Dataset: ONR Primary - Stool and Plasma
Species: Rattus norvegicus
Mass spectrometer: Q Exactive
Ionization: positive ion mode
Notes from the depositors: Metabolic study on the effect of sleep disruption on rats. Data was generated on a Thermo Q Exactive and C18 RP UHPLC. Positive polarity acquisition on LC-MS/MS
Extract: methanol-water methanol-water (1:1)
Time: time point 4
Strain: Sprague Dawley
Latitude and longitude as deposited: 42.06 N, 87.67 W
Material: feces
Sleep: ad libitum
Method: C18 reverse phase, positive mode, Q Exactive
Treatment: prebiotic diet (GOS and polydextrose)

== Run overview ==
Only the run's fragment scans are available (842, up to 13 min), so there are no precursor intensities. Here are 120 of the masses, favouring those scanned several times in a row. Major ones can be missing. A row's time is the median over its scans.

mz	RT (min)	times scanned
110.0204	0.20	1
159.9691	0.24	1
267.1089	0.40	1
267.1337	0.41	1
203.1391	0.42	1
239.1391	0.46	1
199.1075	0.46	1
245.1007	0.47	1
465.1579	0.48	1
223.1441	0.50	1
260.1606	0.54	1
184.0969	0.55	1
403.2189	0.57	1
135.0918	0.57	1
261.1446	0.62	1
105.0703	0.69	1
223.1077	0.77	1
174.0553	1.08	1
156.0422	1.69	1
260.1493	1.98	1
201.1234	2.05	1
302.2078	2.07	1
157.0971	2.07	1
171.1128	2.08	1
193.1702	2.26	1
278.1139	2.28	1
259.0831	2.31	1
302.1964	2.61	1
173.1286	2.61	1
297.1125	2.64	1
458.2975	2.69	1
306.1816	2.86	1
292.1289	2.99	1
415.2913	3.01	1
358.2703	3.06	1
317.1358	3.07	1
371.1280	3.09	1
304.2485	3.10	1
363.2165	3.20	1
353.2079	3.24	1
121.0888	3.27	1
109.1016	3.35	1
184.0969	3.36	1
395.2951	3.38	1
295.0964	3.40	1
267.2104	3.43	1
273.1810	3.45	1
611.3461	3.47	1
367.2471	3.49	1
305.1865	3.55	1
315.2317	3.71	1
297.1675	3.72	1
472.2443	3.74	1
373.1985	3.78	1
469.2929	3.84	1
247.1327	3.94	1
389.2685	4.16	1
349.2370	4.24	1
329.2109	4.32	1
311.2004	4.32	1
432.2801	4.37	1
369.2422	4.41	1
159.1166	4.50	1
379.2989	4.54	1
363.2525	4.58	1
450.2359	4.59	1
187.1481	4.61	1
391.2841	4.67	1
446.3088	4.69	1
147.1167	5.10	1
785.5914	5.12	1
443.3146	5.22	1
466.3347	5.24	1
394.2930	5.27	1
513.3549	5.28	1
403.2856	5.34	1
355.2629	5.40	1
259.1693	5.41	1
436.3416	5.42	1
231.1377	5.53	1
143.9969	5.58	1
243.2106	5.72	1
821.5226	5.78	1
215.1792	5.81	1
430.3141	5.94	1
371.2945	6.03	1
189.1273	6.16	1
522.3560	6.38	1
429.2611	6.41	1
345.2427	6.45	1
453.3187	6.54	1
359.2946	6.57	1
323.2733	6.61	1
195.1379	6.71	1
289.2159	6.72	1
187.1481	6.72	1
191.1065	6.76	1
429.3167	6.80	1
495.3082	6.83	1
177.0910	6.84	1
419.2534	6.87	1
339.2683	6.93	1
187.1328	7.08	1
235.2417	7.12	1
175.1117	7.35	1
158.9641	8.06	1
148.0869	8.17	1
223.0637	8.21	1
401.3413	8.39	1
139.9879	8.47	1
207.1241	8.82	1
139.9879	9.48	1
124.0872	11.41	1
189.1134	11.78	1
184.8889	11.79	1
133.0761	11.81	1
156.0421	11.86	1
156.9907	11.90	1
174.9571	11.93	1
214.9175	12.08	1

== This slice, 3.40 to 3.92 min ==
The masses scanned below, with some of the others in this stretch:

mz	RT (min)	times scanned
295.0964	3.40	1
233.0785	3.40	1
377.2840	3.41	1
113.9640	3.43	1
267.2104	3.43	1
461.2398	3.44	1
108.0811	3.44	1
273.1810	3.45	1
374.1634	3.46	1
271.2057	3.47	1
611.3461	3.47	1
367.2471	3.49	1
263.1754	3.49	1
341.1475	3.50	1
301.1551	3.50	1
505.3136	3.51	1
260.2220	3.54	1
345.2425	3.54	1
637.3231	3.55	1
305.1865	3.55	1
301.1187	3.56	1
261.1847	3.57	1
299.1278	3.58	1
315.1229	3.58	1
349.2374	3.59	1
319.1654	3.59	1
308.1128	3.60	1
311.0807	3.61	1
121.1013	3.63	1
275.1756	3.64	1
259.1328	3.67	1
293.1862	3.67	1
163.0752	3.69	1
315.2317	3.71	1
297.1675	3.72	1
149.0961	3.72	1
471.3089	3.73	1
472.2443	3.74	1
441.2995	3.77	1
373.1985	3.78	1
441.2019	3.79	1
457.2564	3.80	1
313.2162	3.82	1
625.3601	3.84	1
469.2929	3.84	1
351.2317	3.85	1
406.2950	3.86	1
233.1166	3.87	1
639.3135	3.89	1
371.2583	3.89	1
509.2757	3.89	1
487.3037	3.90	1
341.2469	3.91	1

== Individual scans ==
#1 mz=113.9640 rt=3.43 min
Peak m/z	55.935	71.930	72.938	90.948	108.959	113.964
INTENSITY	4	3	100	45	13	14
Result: Probably not a sample metabolite as such: iron adduct ion, FeC2H4NO+.

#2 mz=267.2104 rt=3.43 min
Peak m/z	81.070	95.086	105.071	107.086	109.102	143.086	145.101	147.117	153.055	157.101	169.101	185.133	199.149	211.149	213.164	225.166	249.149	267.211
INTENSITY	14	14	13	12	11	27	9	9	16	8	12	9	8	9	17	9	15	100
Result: Ion formula probably C20H27+.
Possible structures (probability):
Communic acid, C=CC(C)=CCC1C(=C)CCC2C(C)(C(=O)O)CCCC12C as [M+H-2H2O]+ 0.08
CCCCC1=C2C=CC=CC2(C)CC23CC2CCC=C13 as [M+H]+ 0.04
other 0.88
Assigned peaks:
267.211 C20H27+ (precursor)
213.164 C16H21+
211.149 C16H19+
199.149 C15H19+
185.133 C14H17+
169.101 C13H13+
157.101 C12H13+
147.117 C11H15+
145.101 C11H13+
143.086 C11H11+
109.102 C8H13+
107.086 C8H11+
105.071 C8H9+
95.086 C7H11+
81.070 C6H9+

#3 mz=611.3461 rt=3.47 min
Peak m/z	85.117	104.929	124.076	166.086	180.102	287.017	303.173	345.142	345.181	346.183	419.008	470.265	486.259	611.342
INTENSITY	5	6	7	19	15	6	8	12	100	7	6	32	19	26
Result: Ion C33H47N4O7+, likely [M+H]+ of C33H46N4O7; structure open.
Possible structures for C33H46N4O7 [M+H]+ (probability):
CCC1C(C=C2NC(Cc3[nH]c(CC4NC(=O)C(C(C)O)=C4C)c(C)c3CCC(=O)O)=C(CCC(=O)O)C2C)NC(=O)C1C 0.09
CCC1C(CC2=NC(Cc3[nH]c(CC4NC(=O)C(CCO)=C4C)c(C)c3CCC(=O)O)C(CCC(=O)O)=C2C)NC(=O)C1C (in silico) 0.07
CCC1=C(C)C(Cc2[nH]c(Cc3[nH]c(CC4NC(=O)C(C)C4CCO)c(C)c3CCC(=O)O)c(CCC(=O)O)c2C)NC1=O (in silico) 0.04
other 0.80
Assigned peaks:
611.342 C33H47N4O7+ (precursor)
470.265 C26H36N3O5+
345.181 C19H25N2O4+
345.142 C13H21N4O7+
180.102 C10H14NO2+
166.086 C9H12NO2+
124.076 C7H10NO+

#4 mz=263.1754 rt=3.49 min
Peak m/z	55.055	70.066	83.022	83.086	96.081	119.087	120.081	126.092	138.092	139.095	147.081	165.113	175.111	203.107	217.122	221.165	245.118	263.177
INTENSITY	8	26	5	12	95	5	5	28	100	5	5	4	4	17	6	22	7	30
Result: Ion formula probably C15H23N2O2+.
Assigned peaks:
263.177 C15H23N2O2+ (precursor)
221.165 C13H21N2O+
217.122 C14H17O2+
203.107 C13H15O2+
175.111 C12H15O+
147.081 C10H11O+
138.092 C8H12NO+
126.092 C7H12NO+
120.081 C8H10N+
119.087 C9H11+
96.081 C6H10N+
83.086 C6H11+
70.066 C4H8N+
55.055 C4H7+

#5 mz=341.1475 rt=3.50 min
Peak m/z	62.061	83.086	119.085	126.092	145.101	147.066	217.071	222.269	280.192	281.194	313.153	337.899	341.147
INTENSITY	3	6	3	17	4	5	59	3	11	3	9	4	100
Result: Ion formula probably C17H22N2NaO4+. A better scan would help confirm this.
Assigned peaks:
341.147 C17H22N2NaO4+ (precursor)
313.153 C16H22N2NaO3+
217.071 C10H12NNaO3+•
147.066 C6H11O4+
145.101 C11H13+
126.092 C7H12NO+
119.085 C9H11+
83.086 C6H11+
62.061 C2H8NO+

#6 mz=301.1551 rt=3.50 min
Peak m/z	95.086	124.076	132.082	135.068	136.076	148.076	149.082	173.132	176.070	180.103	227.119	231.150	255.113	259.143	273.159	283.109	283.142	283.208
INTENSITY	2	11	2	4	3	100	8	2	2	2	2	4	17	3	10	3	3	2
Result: Composition C17H21N2O3+; not identified further.
Assigned peaks:
255.113 C15H15N2O2+
148.076 C9H10NO+
124.076 C7H10NO+

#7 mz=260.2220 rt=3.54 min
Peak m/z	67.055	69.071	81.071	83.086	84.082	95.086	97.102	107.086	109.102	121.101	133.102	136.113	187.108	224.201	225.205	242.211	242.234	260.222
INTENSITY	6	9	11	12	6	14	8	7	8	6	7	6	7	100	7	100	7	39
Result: Ion C14H30NO3+, likely [M+H]+ of C14H29NO3; structure open.
Assigned peaks:
260.222 C14H30NO3+ (precursor)
242.211 C14H28NO2+
224.201 C14H26NO+
136.113 C9H14N+
133.102 C10H13+
121.101 C9H13+
109.102 C8H13+
107.086 C8H11+
97.102 C7H13+
95.086 C7H11+
84.082 C5H10N+
83.086 C6H11+
81.071 C6H9+
69.071 C5H9+
67.055 C5H7+

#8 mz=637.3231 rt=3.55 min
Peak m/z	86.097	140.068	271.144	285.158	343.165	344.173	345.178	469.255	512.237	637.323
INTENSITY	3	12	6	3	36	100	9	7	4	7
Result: Ion formula probably C34H45N4O8+. Another ion of the same compound would help confirm this.
Assigned peaks:
637.323 C34H45N4O8+ (precursor)
469.255 C23H37N2O8+
344.173 C19H24N2O4+•
343.165 C19H23N2O4+
271.144 C16H19N2O2+

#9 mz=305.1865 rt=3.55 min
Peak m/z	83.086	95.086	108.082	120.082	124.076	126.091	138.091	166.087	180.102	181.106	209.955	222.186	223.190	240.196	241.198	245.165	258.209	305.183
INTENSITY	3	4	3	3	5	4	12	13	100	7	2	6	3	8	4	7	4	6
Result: Composition C17H25N2O3+; not identified further.
Assigned peaks:
305.183 C17H25N2O3+ (precursor)
245.165 C15H21N2O+
222.186 C14H24NO+
180.102 C10H14NO2+
166.087 C9H12NO2+
138.091 C8H12NO+
126.091 C7H12NO+
124.076 C7H10NO+
95.086 C7H11+

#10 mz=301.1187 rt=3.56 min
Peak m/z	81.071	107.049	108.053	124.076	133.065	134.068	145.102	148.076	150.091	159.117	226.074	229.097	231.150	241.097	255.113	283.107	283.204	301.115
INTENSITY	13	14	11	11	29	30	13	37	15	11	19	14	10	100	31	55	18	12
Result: Ion C16H17N2O4+, likely [M+H]+ of C16H16N2O4; structure open.
Assigned peaks:
301.115 C16H17N2O4+ (precursor)
255.113 C15H15N2O2+
241.097 C14H13N2O2+
229.097 C13H13N2O2+
226.074 C13H10N2O2+•
159.117 C12H15+
150.091 C9H12NO+
148.076 C9H10NO+
145.102 C11H13+
133.065 C9H9O+
124.076 C7H10NO+
107.049 C7H7O+
81.071 C6H9+

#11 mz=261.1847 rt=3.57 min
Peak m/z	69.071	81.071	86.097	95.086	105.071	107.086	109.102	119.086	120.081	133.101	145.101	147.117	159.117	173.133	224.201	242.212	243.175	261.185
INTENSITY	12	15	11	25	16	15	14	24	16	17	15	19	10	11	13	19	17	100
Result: Losses from the precursor: H2O to 243.175. Fragments with one fitting formula: 173.133 C13H17+, 147.117 C11H15+, 145.101 C11H13+, 133.101 C10H13+, 119.086 C9H11+, 109.102 C8H13+, 107.086 C8H11+, 105.071 C8H9+, 95.086 C7H11+, 86.097 C5H12N+, 81.071 C6H9+. Often a marker: 86.097 (leucine or isoleucine immonium); isomers are possible.

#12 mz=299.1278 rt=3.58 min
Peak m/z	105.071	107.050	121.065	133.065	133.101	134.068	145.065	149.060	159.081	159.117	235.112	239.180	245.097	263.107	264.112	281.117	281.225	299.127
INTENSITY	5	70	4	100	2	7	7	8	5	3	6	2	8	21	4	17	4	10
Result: Level 2: Enterolactone | C18H18O4 | [M+H]+ | O=C1OCC(Cc2cccc(O)c2)C1Cc1cccc(O)c1.
Assigned peaks:
299.127 C18H19O4+ (precursor)
281.117 C18H17O3+
263.107 C18H15O2+
245.097 C18H13O+
235.112 C17H15O+
159.081 C11H11O+
149.060 C9H9O2+
145.065 C10H9O+
133.065 C9H9O+
121.065 C8H9O+
107.050 C7H7O+ from *Cc1cccc(O)c1
105.071 C8H9+

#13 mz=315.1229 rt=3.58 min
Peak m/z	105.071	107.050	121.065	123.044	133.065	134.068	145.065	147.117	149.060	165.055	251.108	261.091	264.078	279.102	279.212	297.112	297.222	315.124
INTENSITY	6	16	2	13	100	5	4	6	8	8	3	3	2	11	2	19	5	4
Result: Ion C18H19O5+, likely [M+H]+ of C18H18O5; structure open.
Possible structures for C18H18O5 [M+H]+ (probability):
5-Hydroxyenterolactone, O=C1OCC(Cc2cccc(O)c2)C1Cc1cc(O)cc(O)c1 0.26
4'-Hydroxyenterolactone, O=C1OCC(Cc2ccc(O)c(O)c2)C1Cc1cccc(O)c1 0.10
4-Hydroxyenterolactone, O=C1OCC(Cc2cccc(O)c2)C1Cc1ccc(O)c(O)c1 0.08
6'-Hydroxyenterolactone, O=C1OCC(Cc2cc(O)ccc2O)C1Cc1cccc(O)c1 0.04
6-Hydroxyenterolactone, O=C1OCC(Cc2cccc(O)c2)C1Cc1cc(O)ccc1O 0.04
other 0.48
Assigned peaks:
315.124 C18H19O5+ (precursor)
297.112 C18H17O4+
279.102 C18H15O3+
165.055 C9H9O3+
149.060 C9H9O2+
147.117 C11H15+
133.065 C9H9O+
123.044 C7H7O2+
107.050 C7H7O+
105.071 C8H9+

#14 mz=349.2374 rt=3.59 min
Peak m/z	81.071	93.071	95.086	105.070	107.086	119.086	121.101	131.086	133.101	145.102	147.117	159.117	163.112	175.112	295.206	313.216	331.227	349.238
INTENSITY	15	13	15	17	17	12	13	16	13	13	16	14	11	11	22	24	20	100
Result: Tentatively Alfadolone, CC12CC(=O)C3C(CCC4CC(O)CCC43C)C1CCC2C(=O)CO or a related isomer (C21H32O4, [M+H]+).
Possible structures for C21H32O4 [M+H]+ (probability):
Alfadolone, CC12CC(=O)C3C(CCC4CC(O)CCC43C)C1CCC2C(=O)CO 0.30
CC(=O)C1(O)CCC2C3CCC4CC(O)CCC4(C)C3C(=O)CC21C 0.20
CC(=O)C1CCC2C3CCC4CC(O)C(O)CC4(C)C3C(=O)CC12C 0.07
other 0.43
Assigned peaks:
349.238 C21H33O4+ (precursor)
331.227 C21H31O3+
313.216 C21H29O2+
295.206 C21H27O+
175.112 C12H15O+
163.112 C11H15O+
159.117 C12H15+
147.117 C11H15+
145.102 C11H13+
133.101 C10H13+
131.086 C10H11+
121.101 C9H13+
119.086 C9H11+
107.086 C8H11+
105.070 C8H9+
95.086 C7H11+
93.071 C7H9+
81.071 C6H9+

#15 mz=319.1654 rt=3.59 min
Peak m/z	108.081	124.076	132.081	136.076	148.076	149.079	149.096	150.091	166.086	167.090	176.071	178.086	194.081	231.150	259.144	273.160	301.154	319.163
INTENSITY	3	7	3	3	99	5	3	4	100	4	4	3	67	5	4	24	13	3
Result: Ion C17H23N2O4+, likely [M+H]+ of C17H22N2O4; structure open.
Assigned peaks:
319.163 C17H23N2O4+ (precursor)
273.160 C16H21N2O2+
231.150 C14H19N2O+
194.081 C10H12NO3+
176.071 C10H10NO2+
166.086 C9H12NO2+
150.091 C9H12NO+
148.076 C9H10NO+
124.076 C7H10NO+

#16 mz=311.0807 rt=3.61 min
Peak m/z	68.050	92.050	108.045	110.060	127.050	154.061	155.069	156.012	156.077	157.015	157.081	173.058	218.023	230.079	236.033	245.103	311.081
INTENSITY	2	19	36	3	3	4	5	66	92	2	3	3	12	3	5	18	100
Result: Putatively Sulfadimethoxine (C12H14N4O4S, [M+H]+): COc1cc(NS(=O)(=O)c2ccc(N)cc2)nc(OC)n1 The spectrum does not separate it from Sulfadoxine (COc1ncnc(NS(=O)(=O)c2ccc(N)cc2)c1OC).
Assigned peaks:
311.081 C12H15N4O4S+ (precursor)
245.103 C12H13N4O2+
218.023 C6H8N3O4S+
156.077 C6H10N3O2+
156.012 C6H6NO2S+
154.061 C6H8N3O2+
127.050 C5H7N2O2+
110.060 C6H8NO+
108.045 C6H6NO+
92.050 C6H6N+

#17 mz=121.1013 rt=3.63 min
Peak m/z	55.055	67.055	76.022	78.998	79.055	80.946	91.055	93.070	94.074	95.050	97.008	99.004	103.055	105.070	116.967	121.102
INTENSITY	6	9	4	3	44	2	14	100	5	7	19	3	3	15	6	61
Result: Composition C9H13+; not identified further. May be an in-source fragment.
Assigned peaks:
121.102 C9H13+ (precursor)
105.070 C8H9+
93.070 C7H9+
91.055 C7H7+
79.055 C6H7+
67.055 C5H7+
55.055 C4H7+

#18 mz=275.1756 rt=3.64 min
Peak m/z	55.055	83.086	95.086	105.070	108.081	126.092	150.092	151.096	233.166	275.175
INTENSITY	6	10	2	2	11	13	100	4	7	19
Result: Ion C16H23N2O2+, likely [M+H]+ of C16H22N2O2; structure open.
Assigned peaks:
275.175 C16H23N2O2+ (precursor)
233.166 C14H21N2O+
150.092 C9H12NO+
126.092 C7H12NO+
108.081 C7H10N+
83.086 C6H11+
55.055 C4H7+

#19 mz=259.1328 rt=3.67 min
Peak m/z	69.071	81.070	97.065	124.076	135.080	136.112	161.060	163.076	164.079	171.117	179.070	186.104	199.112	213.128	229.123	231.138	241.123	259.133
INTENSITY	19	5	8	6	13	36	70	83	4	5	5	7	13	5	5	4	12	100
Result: Composition C16H19O3+; not identified further.
Assigned peaks:
259.133 C16H19O3+ (precursor)
241.123 C16H17O2+
231.138 C15H19O2+
229.123 C15H17O2+
213.128 C15H17O+
199.112 C14H15O+
179.070 C10H11O3+
171.117 C13H15+
163.076 C10H11O2+
161.060 C10H9O2+
135.080 C9H11O+
97.065 C6H9O+
81.070 C6H9+
69.071 C5H9+

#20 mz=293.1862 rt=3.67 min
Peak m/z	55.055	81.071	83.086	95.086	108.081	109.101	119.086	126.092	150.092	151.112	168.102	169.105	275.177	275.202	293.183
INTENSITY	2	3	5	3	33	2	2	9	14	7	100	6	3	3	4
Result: Composition C16H25N2O3+; not identified further.
Assigned peaks:
168.102 C9H14NO2+
151.112 C10H15O+
150.092 C9H12NO+
126.092 C7H12NO+
108.081 C7H10N+
83.086 C6H11+

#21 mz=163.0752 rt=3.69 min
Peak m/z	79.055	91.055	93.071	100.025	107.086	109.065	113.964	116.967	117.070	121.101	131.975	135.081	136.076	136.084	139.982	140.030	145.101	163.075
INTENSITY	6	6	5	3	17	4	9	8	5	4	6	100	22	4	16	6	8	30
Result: Composition C10H11O2+; not identified further.
Assigned peaks:
163.075 C10H11O2+ (precursor)
135.081 C9H11O+
117.070 C9H9+
107.086 C8H11+
93.071 C7H9+
91.055 C7H7+
79.055 C6H7+

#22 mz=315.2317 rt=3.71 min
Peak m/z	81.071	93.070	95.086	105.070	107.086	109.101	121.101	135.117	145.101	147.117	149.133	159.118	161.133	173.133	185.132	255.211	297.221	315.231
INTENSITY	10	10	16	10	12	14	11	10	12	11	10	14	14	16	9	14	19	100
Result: Composition C21H31O2+; not identified further.
Possible structures (probability):
Alfaxalone, CC(=O)C1CCC2C3CCC4CC(O)CCC4(C)C3C(=O)CC12C as [M+H-H2O]+ 0.18
7alpha-hydroxypregnenolone, CC(=O)C1CCC2C3C(O)C=C4CC(O)CCC4(C)C3CCC12C as [M+H-H2O]+ 0.09
5beta-pregn-11-ene-3,20-dione, CC(=O)C1CCC2C3CCC4CC(=O)CCC4(C)C3C=CC12C as [M+H]+ 0.08
5beta-dihydrodeoxycorticosterone, CC12CCC(=O)CC1CCC1C2CCC2(C)C(C(=O)CO)CCC12 as [M+H-H2O]+ 0.04
other 0.61
Assigned peaks:
315.231 C21H31O2+ (precursor)
255.211 C19H27+
185.132 C14H17+
173.133 C13H17+
161.133 C12H17+
159.118 C12H15+
149.133 C11H17+
147.117 C11H15+
145.101 C11H13+
135.117 C10H15+
121.101 C9H13+
109.101 C8H13+
107.086 C8H11+
105.070 C8H9+
95.086 C7H11+
93.070 C7H9+
81.071 C6H9+

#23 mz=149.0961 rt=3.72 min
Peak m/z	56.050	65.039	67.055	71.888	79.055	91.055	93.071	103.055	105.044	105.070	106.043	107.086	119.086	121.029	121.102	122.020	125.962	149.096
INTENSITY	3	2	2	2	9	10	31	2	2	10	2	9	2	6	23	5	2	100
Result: Composition C10H13O+; not identified further.
Possible structures for C10H12O [M+H]+ (probability):
Mesitaldehyde, Cc1cc(C)c(C=O)c(C)c1 0.05
Cuminaldehyde, CC(C)c1ccc(C=O)cc1 0.03
2,4,5-trimethylbenzaldehyde, Cc1cc(C)c(C=O)cc1C 0.03
other 0.89
Assigned peaks:
149.096 C10H13O+ (precursor)
121.102 C9H13+
119.086 C9H11+
107.086 C8H11+
105.070 C8H9+
103.055 C8H7+
93.071 C7H9+
91.055 C7H7+
79.055 C6H7+
67.055 C5H7+
65.039 C5H5+

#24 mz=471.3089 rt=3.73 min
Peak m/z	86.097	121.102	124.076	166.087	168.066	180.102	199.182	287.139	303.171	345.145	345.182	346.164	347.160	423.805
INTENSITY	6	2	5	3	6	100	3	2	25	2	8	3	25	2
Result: Fragments with one fitting formula: 168.066 C8H10NO3+, 124.076 C7H10NO+, 86.097 C5H12N+.

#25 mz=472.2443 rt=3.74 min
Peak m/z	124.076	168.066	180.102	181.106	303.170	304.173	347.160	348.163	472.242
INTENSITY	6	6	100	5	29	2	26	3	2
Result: Tentative formulas, best first: C25H34N3O6+ 0.53. If right, neutral C25H33N3O6, [M+H]+. Assuming C25H34N3O6+: assigned product ions: 347.160 C18H23N2O5+, 303.170 C17H23N2O3+, 180.102 C10H14NO2+, 168.066 C8H10NO3+, 124.076 C7H10NO+.

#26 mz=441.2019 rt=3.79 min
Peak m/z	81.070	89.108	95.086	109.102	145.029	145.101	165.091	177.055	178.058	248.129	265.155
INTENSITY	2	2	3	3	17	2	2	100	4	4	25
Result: [M+H]+ of C24H28N2O6: Diferuloyl putrescine, COc1cc(C=CC(=O)NCCCCNC(=O)C=Cc2ccc(O)c(OC)c2)ccc1O. Class: Cinnamic acids and derivatives.
Possible structures for C24H28N2O6 [M+H]+ (probability):
Diferuloyl putrescine, COc1cc(C=CC(=O)NCCCCNC(=O)C=Cc2ccc(O)c(OC)c2)ccc1O 0.94
other 0.06
Assigned peaks:
265.155 C14H21N2O3+ from *NCCCCNC(=O)C=Cc1ccc(O)c(OC)c1
248.129 C14H18NO3+ from *CCCCNC(=O)C=Cc1ccc(O)c(OC)c1
177.055 C10H9O3+ feruloyl acylium
145.029 C9H5O2+

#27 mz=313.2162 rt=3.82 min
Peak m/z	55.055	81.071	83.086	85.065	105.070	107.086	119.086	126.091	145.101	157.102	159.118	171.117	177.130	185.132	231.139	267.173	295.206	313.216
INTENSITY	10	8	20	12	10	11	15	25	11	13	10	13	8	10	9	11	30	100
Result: Composition C21H29O2+; not identified further.
Possible structures (probability):
Bezisterim, C#CC1(O)CCC2C3C(O)C=C4CC(O)CCC4(C)C3CCC21C as [M+H-H2O]+ 0.15
Alfadolone, CC12CC(=O)C3C(CCC4CC(O)CCC43C)C1CCC2C(=O)CO as [M+H-2H2O]+ 0.09
CC(=O)C1(O)CCC2C3CCC4CC(O)CCC4(C)C3C(=O)CC21C as [M+H-2H2O]+ 0.05
other 0.71
Assigned peaks:
313.216 C21H29O2+ (precursor)
295.206 C21H27O+
231.139 C15H19O2+
185.132 C14H17+
171.117 C13H15+
159.118 C12H15+
157.102 C12H13+
145.101 C11H13+
119.086 C9H11+
107.086 C8H11+
105.070 C8H9+
85.065 C5H9O+
83.086 C6H11+
81.071 C6H9+
55.055 C4H7+

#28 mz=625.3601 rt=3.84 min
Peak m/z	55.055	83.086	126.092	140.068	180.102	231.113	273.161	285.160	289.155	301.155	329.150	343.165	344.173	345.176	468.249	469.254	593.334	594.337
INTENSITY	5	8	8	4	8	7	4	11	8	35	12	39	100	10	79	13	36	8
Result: Ion C34H49N4O7+, likely [M+H]+ of C34H48N4O7; structure open.
Assigned peaks:
593.334 C33H45N4O6+
468.249 C26H34N3O5+
344.173 C19H24N2O4+•
343.165 C19H23N2O4+
329.150 C18H21N2O4+
301.155 C17H21N2O3+
289.155 C16H21N2O3+
285.160 C17H21N2O2+
231.113 C13H15N2O2+
180.102 C10H14NO2+
126.092 C7H12NO+
83.086 C6H11+
55.055 C4H7+

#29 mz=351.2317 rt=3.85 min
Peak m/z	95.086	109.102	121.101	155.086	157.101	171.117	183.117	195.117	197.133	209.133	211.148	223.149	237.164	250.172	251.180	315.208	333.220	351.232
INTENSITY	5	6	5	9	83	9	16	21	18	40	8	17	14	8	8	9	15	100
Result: Composition C24H31O2+; not identified further.
Assigned peaks:
351.232 C24H31O2+ (precursor)
251.180 C19H23+
237.164 C18H21+
223.149 C17H19+
211.148 C16H19+
209.133 C16H17+
197.133 C15H17+
195.117 C15H15+
183.117 C14H15+
171.117 C13H15+
157.101 C12H13+
155.086 C12H11+
121.101 C9H13+
109.102 C8H13+
95.086 C7H11+

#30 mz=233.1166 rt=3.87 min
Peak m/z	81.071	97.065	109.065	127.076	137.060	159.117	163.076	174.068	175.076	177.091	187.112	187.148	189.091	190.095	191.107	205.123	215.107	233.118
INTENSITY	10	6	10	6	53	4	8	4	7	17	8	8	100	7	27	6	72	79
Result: Composition C14H17O3+; not identified further.
Assigned peaks:
233.118 C14H17O3+ (precursor)
215.107 C14H15O2+
205.123 C13H17O2+
191.107 C12H15O2+
189.091 C12H13O2+
187.112 C13H15O+
177.091 C11H13O2+
175.076 C11H11O2+
163.076 C10H11O2+
159.117 C12H15+
137.060 C8H9O2+
127.076 C7H11O2+
109.065 C7H9O+
97.065 C6H9O+
81.071 C6H9+

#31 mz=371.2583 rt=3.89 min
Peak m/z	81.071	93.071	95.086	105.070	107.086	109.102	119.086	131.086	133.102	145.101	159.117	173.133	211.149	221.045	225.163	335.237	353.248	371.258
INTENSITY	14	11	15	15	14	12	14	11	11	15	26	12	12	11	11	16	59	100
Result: Ion C24H35O3+, likely [M+H-2H2O]+ of C24H38O5; structure open.
Possible structures for C24H38O5 [M+H-2H2O]+ (probability):
CC(CCC(=O)O)C1CCC2C3C(=CC(O)C12C)C1(C)CCC(O)CC1CC3O 0.12
CC(CCC(=O)O)C1CCC2C3C(=O)C(O)C4CC(O)CCC4(C)C3CCC12C 0.10
CC(CCC(=O)O)C1CCC2C3C(O)C=C4CC(O)CCC4(C)C3C(O)CC12C 0.03
other 0.75
Assigned peaks:
371.258 C24H35O3+ (precursor)
353.248 C24H33O2+
335.237 C24H31O+
225.163 C17H21+
211.149 C16H19+
173.133 C13H17+
159.117 C12H15+
145.101 C11H13+
133.102 C10H13+
131.086 C10H11+
119.086 C9H11+
109.102 C8H13+
107.086 C8H11+
105.070 C8H9+
95.086 C7H11+
93.071 C7H9+
81.071 C6H9+

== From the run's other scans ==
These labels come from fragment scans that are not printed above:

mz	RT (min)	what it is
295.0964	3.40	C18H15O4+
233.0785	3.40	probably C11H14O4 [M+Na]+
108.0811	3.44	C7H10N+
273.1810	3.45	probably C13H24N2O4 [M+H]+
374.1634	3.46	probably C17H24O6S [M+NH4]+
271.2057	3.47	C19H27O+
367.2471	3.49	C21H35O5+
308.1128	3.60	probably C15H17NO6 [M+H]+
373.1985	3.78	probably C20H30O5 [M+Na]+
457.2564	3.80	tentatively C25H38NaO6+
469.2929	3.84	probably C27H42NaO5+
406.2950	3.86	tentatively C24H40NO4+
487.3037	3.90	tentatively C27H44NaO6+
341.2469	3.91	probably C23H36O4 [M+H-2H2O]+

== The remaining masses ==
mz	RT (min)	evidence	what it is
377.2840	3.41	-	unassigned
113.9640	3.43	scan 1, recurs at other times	probably an iron adduct ion (perhaps background, or a peak's tail)
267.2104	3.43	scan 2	tentatively C20H27+
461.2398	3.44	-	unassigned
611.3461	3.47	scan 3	probably C33H46N4O7 [M+H]+
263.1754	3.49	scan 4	tentatively C15H23N2O2+
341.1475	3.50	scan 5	tentatively C17H22N2NaO4+
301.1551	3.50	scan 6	C17H21N2O3+
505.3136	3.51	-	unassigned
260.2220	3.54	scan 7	probably C14H29NO3 [M+H]+
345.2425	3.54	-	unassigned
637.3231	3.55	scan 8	tentatively C34H45N4O8+
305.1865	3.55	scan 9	C17H25N2O3+
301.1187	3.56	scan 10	probably C16H16N2O4 [M+H]+
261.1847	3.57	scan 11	unassigned
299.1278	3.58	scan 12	putatively Enterolactone, C18H18O4 [M+H]+
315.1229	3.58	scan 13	probably C18H18O5 [M+H]+
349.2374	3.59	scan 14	tentatively Alfadolone or an isomer, C21H32O4 [M+H]+
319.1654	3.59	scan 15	probably C17H22N2O4 [M+H]+
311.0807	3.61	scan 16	putatively Sulfadimethoxine or an isomer, C12H14N4O4S [M+H]+, often an added standard
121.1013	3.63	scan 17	C9H13+
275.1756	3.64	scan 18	probably C16H22N2O2 [M+H]+
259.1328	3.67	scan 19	C16H19O3+
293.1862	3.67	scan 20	C16H25N2O3+
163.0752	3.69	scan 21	C10H11O2+
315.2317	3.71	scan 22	C21H31O2+
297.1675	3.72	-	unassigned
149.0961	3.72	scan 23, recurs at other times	C10H13O+ (perhaps background, or a peak's tail)
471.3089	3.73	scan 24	unassigned
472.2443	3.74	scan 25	unassigned
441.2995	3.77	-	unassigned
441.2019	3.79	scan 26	Diferuloyl putrescine, C24H28N2O6 [M+H]+
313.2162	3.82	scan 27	C21H29O2+
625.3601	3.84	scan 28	probably C34H48N4O7 [M+H]+
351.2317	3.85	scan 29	C24H31O2+
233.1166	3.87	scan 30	C14H17O3+
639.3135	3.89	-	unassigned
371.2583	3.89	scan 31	probably C24H38O5 [M+H-2H2O]+
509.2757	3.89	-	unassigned